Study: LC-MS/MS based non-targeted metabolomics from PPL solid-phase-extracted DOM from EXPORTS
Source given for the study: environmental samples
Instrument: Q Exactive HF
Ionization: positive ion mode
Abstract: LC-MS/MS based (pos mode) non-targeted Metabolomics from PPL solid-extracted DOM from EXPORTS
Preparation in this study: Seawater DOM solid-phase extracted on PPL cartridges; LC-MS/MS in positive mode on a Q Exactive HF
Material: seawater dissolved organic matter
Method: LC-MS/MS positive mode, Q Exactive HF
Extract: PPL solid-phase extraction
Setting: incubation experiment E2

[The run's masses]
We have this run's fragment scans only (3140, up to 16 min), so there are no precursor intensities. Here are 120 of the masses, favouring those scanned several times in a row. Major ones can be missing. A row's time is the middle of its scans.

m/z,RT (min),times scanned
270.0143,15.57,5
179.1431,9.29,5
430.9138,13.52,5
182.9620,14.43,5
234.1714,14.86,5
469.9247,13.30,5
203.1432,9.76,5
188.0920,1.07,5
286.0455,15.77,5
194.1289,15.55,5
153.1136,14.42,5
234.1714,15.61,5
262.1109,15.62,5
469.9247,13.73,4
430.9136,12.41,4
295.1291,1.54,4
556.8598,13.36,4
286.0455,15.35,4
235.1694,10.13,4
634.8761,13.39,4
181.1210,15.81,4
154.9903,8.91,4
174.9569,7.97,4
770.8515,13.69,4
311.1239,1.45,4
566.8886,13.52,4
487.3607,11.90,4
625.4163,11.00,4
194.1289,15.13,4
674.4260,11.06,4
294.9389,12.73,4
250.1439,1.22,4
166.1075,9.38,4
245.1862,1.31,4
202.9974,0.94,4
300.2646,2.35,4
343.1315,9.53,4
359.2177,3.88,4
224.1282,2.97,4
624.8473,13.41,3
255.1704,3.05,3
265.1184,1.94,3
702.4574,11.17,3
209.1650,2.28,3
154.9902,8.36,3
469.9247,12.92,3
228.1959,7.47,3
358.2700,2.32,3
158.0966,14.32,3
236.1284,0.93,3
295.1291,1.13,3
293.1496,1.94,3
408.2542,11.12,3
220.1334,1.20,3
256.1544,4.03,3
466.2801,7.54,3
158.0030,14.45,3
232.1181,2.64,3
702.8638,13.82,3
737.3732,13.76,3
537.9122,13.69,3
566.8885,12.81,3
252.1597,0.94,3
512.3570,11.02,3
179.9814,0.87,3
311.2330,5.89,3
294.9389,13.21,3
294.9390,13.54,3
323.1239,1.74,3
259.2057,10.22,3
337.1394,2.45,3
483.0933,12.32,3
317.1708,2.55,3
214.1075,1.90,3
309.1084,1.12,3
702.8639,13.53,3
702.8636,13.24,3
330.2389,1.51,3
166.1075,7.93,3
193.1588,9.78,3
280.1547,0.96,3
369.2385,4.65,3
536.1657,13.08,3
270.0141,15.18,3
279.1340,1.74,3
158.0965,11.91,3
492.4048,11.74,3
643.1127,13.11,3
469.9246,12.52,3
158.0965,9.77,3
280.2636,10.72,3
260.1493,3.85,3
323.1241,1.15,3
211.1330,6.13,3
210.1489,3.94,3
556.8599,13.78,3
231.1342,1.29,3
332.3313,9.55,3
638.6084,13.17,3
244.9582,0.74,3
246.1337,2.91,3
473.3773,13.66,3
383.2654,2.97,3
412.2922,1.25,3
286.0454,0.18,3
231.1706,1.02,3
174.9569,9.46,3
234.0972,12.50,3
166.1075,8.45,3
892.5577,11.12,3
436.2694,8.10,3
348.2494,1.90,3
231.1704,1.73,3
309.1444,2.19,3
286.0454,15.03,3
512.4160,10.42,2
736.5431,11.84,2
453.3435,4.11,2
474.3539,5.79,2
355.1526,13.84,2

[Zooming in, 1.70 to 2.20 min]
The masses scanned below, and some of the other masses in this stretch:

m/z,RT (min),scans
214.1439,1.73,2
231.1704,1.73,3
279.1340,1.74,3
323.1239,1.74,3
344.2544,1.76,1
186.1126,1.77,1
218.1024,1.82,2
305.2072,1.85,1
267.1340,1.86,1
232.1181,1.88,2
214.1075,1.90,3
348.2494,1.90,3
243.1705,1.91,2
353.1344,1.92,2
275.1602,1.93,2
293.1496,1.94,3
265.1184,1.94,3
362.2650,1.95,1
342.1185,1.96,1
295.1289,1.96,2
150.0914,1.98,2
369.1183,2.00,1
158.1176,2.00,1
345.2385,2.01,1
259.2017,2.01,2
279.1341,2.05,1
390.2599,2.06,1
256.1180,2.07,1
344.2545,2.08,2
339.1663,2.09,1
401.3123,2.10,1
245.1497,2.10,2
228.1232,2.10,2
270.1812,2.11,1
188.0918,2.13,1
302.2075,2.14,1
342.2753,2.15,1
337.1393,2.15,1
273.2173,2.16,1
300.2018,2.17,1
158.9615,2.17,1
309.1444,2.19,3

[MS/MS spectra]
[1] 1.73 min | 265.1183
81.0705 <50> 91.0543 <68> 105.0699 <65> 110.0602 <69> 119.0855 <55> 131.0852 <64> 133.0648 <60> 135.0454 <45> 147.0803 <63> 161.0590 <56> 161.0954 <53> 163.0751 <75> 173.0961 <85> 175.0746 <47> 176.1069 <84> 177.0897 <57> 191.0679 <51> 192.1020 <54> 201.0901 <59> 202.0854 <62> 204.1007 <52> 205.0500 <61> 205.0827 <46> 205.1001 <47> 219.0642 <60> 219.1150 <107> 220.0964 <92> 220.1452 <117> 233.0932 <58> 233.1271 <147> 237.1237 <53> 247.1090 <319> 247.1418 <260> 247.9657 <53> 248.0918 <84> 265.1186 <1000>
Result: Ion C13H17N2O4+, likely [M+H]+ of C13H16N2O4; structure open.
Candidates for C13H16N2O4 [M+H]+, with the chance of each:
COc1ccc(C2=NNC(=O)CC2CO)cc1OC 0.20
not listed 0.80
Fragment ions:
81.0705 C6H9+
91.0543 C7H7+
105.0699 C8H9+
110.0602 C6H8NO+
119.0855 C9H11+
131.0852 C10H11+
133.0648 C9H9O+
135.0454 C8H7O2+
147.0803 C10H11O+
163.0751 C10H11O2+
173.0961 C12H13O+ (CH4N2O3 lost)
176.1069 C11H14NO+ (C2H3NO3 lost)
192.1020 C11H14NO2+ (C2H3NO2 lost)
205.0500 C11H9O4+ (C2H8N2 lost)
233.0932 C12H13N2O3+ (CH4O lost)
237.1237 C12H17N2O3+ (CO lost)
247.1090 C13H15N2O3+ (H2O lost)
248.0918 C13H14NO4+ (NH3 lost)
265.1186 precursor

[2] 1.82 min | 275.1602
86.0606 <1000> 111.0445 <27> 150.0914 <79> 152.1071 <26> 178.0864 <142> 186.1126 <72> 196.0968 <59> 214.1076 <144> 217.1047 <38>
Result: The ion is C12H23N2O5+.
Fragment ions:
86.0606 C4H8NO+
150.0914 C9H12NO+
178.0864 C10H12NO2+
186.1126 C9H16NO3+ (C3H7NO2 lost)
196.0968 C10H14NO3+
214.1076 C10H16NO4+ (C2H7NO lost)

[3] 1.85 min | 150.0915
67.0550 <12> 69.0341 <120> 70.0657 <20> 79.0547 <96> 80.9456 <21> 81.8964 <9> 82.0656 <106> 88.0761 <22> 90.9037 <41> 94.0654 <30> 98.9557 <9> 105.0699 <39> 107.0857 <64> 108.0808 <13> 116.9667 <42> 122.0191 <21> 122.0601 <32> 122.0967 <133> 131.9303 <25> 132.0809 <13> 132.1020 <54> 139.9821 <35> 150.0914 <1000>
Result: Best ion formula, uncertain: C9H12NO+.
Fragment ions:
67.0550 C5H7+ (C4H5NO lost)
69.0341 C4H5O+ (C5H7N lost)
70.0657 C4H8N+ (C5H4O lost)
79.0547 C6H7+ (C3H5NO lost)
82.0656 C5H8N+ (C4H4O lost)
94.0654 C6H8N+ (C3H4O lost)
105.0699 C8H9+ (CH3NO lost)
107.0857 C8H11+ (HNCO lost)
108.0808 C7H10N+ (C2H2O lost)
122.0601 C7H8NO+ (C2H4 lost)
122.0967 C8H12N+ (CO lost)
132.0809 C9H10N+ (H2O lost)
150.0914 precursor

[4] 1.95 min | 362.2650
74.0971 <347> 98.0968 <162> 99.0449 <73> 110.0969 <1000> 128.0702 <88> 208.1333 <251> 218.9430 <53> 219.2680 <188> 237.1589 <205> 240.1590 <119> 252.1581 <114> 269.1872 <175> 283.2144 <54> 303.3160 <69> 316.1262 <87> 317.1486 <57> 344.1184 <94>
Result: Best ion formula, uncertain: C17H36N3O5+. This ion alone may not settle the call.
Fragment ions:
74.0971 C4H12N+
98.0968 C6H12N+
99.0449 C5H7O2+
110.0969 C7H12N+
128.0702 C6H10NO2+
269.1872 C14H25N2O3+

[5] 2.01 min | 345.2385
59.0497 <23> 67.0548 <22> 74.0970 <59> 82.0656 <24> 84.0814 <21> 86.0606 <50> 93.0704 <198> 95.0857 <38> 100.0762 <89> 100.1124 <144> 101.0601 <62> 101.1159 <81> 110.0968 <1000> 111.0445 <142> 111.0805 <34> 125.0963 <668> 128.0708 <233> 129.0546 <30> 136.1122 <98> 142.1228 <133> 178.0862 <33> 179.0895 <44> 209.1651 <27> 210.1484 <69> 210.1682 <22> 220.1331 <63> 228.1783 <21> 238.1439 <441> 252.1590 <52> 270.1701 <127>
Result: Fragments with one fitting formula: 142.1228 C8H16NO+, 136.1122 C9H14N+, 128.0708 C6H10NO2+, 125.0963 C8H13O+, 111.0445 C6H7O2+, 110.0968 C7H12N+, 101.0601 C5H9O2+, 100.1124 C6H14N+, 100.0762 C5H10NO+, 93.0704 C7H9+, 74.0970 C4H12N+.

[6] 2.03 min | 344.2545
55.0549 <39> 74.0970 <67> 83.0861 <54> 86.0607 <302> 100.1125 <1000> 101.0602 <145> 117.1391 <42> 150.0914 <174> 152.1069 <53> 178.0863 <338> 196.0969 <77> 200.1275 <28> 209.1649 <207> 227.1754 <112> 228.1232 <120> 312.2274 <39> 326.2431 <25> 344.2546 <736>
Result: Ion C17H34N3O4+, likely [M+H]+ of C17H33N3O4; structure open.
Fragment ions:
74.0970 C4H12N+
83.0861 C6H11+
86.0607 C4H8NO+
100.1125 C6H14N+
101.0602 C5H9O2+
117.1391 C6H17N2+
150.0914 C9H12NO+
152.1069 C9H14NO+
178.0863 C10H12NO2+
209.1649 C12H21N2O+
227.1754 C12H23N2O2+
228.1232 C11H18NO4+
344.2546 precursor

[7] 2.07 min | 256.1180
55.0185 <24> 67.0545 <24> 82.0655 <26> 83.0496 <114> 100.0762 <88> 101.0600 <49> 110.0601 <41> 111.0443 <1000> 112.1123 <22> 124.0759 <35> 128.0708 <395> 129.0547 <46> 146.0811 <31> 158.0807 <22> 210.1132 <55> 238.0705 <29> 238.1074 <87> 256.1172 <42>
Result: The ion is C12H18NO5+.
Fragment ions:
83.0496 C5H7O+
100.0762 C5H10NO+
101.0600 C5H9O2+
110.0601 C6H8NO+
111.0443 C6H7O2+
128.0708 C6H10NO2+
129.0547 C6H9O3+
210.1132 C11H16NO3+ (CH2O2 lost)
238.1074 C12H16NO4+ (H2O lost)
256.1172 precursor

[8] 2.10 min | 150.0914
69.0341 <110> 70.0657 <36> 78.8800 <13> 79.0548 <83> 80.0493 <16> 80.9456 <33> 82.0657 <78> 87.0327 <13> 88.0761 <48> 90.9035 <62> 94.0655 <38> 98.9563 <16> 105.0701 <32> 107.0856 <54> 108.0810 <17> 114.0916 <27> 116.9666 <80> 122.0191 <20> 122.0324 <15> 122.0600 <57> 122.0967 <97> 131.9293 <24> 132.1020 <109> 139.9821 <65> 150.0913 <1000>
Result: The ion is C9H12NO+.
Fragment ions:
69.0341 C4H5O+ (C5H7N lost)
70.0657 C4H8N+ (C5H4O lost)
79.0548 C6H7+ (C3H5NO lost)
80.0493 C5H6N+ (C4H6O lost)
82.0657 C5H8N+ (C4H4O lost)
94.0655 C6H8N+ (C3H4O lost)
105.0701 C8H9+ (CH3NO lost)
107.0856 C8H11+ (HNCO lost)
108.0810 C7H10N+ (C2H2O lost)
122.0600 C7H8NO+ (C2H4 lost)
122.0967 C8H12N+ (CO lost)
150.0913 precursor

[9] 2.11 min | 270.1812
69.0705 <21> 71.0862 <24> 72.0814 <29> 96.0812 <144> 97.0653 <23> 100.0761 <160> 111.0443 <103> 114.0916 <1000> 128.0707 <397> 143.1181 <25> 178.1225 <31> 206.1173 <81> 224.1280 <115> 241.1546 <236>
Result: The ion is C13H24N3O3+. This ion alone may not settle the call.
Fragment ions:
96.0812 C6H10N+
100.0761 C5H10NO+
111.0443 C6H7O2+
114.0916 C6H12NO+
128.0707 C6H10NO2+
206.1173 C12H16NO2+
224.1280 C12H18NO3+ (CH6N2 lost)
241.1546 C12H21N2O3+ (CH3N lost)

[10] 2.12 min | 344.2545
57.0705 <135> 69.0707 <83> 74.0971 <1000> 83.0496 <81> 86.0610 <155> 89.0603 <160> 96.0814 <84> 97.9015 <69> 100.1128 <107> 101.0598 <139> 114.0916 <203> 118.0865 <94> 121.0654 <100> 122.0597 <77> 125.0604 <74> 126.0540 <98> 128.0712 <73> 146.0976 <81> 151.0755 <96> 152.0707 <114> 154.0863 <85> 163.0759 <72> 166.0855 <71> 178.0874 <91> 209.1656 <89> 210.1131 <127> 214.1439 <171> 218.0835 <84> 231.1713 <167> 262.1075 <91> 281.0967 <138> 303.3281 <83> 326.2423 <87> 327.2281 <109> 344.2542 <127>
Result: Ion C17H34N3O4+, likely [M+H]+ of C17H33N3O4; structure open.
Fragment ions:
57.0705 C4H9+
69.0707 C5H9+
74.0971 C4H12N+
83.0496 C5H7O+
86.0610 C4H8NO+
96.0814 C6H10N+
100.1128 C6H14N+
101.0598 C5H9O2+
114.0916 C6H12NO+
118.0865 C5H12NO2+
121.0654 C8H9O+
122.0597 C7H8NO+
125.0604 C7H9O2+
128.0712 C6H10NO2+
146.0976 C10H12N+
151.0755 C9H11O2+
152.0707 C8H10NO2+
154.0863 C8H12NO2+
163.0759 C10H11O2+
178.0874 C10H12NO2+
209.1656 C12H21N2O+
214.1439 C11H20NO3+
231.1713 C11H23N2O3+
327.2281 C17H31N2O4+ (NH3 lost)
344.2542 precursor

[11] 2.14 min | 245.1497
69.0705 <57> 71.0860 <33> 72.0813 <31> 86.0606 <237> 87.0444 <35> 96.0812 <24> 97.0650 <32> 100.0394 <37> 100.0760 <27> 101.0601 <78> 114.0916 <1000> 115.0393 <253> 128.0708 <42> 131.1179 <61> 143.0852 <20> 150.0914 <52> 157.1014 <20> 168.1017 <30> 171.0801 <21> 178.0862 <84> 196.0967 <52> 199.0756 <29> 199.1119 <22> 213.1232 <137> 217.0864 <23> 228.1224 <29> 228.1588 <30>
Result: The ion is C11H21N2O4+.
Fragment ions:
69.0705 C5H9+
86.0606 C4H8NO+
101.0601 C5H9O2+
114.0916 C6H12NO+
115.0393 C5H7O3+
128.0708 C6H10NO2+
131.1179 C6H15N2O+
150.0914 C9H12NO+
178.0862 C10H12NO2+
196.0967 C10H14NO3+
213.1232 C10H17N2O3+ (CH4O lost)

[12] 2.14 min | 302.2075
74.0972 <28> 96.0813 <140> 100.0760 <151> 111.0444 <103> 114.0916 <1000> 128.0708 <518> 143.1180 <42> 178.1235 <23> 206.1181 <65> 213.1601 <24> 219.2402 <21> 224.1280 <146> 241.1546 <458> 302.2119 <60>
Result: Best ion formula, uncertain: C14H28N3O4+.
Fragment ions:
96.0813 C6H10N+
100.0760 C5H10NO+
111.0444 C6H7O2+
114.0916 C6H12NO+
128.0708 C6H10NO2+
143.1180 C7H15N2O+
206.1181 C12H16NO2+
224.1280 C12H18NO3+
241.1546 C12H21N2O3+ (C2H7NO lost)
302.2119 precursor

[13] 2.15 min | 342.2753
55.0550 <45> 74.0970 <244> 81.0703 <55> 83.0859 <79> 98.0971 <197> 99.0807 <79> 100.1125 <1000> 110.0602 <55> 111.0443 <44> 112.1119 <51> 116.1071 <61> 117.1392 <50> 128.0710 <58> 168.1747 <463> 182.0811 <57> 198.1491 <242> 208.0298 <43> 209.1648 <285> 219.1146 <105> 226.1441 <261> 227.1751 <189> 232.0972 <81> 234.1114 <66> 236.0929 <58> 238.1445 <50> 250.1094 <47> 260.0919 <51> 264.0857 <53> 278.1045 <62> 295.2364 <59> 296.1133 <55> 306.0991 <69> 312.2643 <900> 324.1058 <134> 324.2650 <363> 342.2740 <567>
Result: Losses from the precursor: H2O to 324.2650. Fragments with one fitting formula: 128.0710 C6H10NO2+, 116.1071 C6H14NO+, 110.0602 C6H8NO+, 100.1125 C6H14N+, 99.0807 C6H11O+, 98.0971 C6H12N+, 83.0859 C6H11+, 81.0703 C6H9+, 74.0970 C4H12N+.

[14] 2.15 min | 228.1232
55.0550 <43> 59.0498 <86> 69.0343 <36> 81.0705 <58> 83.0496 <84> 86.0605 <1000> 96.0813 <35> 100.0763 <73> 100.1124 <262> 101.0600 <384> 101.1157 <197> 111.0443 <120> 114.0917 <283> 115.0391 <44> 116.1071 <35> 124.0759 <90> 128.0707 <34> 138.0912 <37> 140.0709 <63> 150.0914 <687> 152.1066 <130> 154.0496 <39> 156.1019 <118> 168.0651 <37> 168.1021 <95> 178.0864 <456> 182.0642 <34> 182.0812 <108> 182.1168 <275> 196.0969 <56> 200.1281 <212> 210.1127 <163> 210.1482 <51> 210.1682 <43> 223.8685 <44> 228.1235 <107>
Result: The ion is C11H18NO4+.
Fragment ions:
55.0550 C4H7+
59.0498 C3H7O+
81.0705 C6H9+
83.0496 C5H7O+
86.0605 C4H8NO+
100.0763 C5H10NO+
100.1124 C6H14N+
101.0600 C5H9O2+
111.0443 C6H7O2+
114.0917 C6H12NO+
115.0391 C5H7O3+
124.0759 C7H10NO+
140.0709 C7H10NO2+ (C4H8O2 lost)
150.0914 C9H12NO+ (C2H6O3 lost)
152.1066 C9H14NO+ (C2H4O3 lost)
156.1019 C8H14NO2+ (C3H4O2 lost)
168.1021 C9H14NO2+ (C2H4O2 lost)
178.0864 C10H12NO2+
182.0812 C9H12NO3+ (C2H6O lost)
196.0969 C10H14NO3+ (CH4O lost)
200.1281 C10H18NO3+ (CO lost)
210.1127 C11H16NO3+ (H2O lost)
228.1235 precursor

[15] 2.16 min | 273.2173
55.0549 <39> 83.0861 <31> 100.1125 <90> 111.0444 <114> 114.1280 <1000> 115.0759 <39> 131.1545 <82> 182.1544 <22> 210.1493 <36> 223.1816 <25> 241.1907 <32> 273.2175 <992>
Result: Ion C14H29N2O3+, likely [M+H]+ of C14H28N2O3; structure open. Class: Fatty Acyls.
Candidates for C14H28N2O3 [M+H]+, with the chance of each:
CNCCCCCCNC(=O)CCCCCC(=O)O (in silico) 0.14
not listed 0.86
Fragment ions:
100.1125 C6H14N+
111.0444 C6H7O2+
114.1280 C7H16N+
131.1545 C7H19N2+
273.2175 precursor

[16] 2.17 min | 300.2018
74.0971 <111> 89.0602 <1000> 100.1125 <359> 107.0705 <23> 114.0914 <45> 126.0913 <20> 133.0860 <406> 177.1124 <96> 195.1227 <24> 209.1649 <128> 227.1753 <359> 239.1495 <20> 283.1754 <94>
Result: The ion is C12H30NO7+. Class: Organooxygen compounds.
Fragment ions:
89.0602 C4H9O2+
133.0860 C6H13O3+
283.1754 C12H27O7+ (NH3 lost)

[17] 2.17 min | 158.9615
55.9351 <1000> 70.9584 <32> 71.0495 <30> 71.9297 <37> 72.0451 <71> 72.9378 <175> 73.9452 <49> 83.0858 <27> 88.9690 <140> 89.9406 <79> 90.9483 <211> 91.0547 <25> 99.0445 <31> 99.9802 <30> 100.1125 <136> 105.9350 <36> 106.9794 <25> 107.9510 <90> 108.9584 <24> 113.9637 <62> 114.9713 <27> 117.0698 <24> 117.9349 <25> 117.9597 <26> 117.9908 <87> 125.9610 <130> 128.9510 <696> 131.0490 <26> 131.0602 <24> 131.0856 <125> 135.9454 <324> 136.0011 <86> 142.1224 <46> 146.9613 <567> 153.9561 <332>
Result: Likely salt cluster ion.

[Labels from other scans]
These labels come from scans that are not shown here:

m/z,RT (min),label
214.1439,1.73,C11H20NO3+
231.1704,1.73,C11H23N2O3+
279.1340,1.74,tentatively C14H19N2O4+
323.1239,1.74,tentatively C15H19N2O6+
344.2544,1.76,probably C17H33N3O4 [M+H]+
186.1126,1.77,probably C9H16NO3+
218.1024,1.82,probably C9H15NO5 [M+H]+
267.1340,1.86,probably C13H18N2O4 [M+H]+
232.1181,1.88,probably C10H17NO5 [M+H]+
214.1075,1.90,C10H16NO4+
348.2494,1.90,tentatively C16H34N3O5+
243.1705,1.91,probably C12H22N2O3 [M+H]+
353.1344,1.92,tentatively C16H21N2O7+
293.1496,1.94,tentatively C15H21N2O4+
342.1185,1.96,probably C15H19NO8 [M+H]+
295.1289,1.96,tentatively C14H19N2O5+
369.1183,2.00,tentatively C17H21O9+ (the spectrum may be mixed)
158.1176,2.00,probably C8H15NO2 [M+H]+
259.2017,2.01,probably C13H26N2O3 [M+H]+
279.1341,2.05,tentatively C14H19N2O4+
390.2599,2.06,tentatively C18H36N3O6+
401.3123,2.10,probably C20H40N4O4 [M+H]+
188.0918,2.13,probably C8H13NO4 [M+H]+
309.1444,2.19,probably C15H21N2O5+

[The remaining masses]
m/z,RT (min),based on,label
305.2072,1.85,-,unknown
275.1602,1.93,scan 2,C12H23N2O5+
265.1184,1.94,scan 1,probably C13H16N2O4 [M+H]+
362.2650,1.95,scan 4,tentatively C17H36N3O5+
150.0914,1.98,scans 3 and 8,tentatively C9H12NO+
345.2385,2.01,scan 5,unknown
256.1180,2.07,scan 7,C12H18NO5+
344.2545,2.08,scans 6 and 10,probably C17H33N3O4 [M+H]+
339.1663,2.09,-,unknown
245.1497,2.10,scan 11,C11H21N2O4+
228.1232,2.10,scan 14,C11H18NO4+
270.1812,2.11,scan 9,probably C13H24N3O3+
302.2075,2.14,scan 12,tentatively C14H28N3O4+
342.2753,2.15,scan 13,unknown
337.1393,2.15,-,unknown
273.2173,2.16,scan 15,probably C14H28N2O3 [M+H]+
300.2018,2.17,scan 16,C12H30NO7+
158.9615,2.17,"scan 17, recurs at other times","probably a salt cluster ion (perhaps background, or a peak's tail)"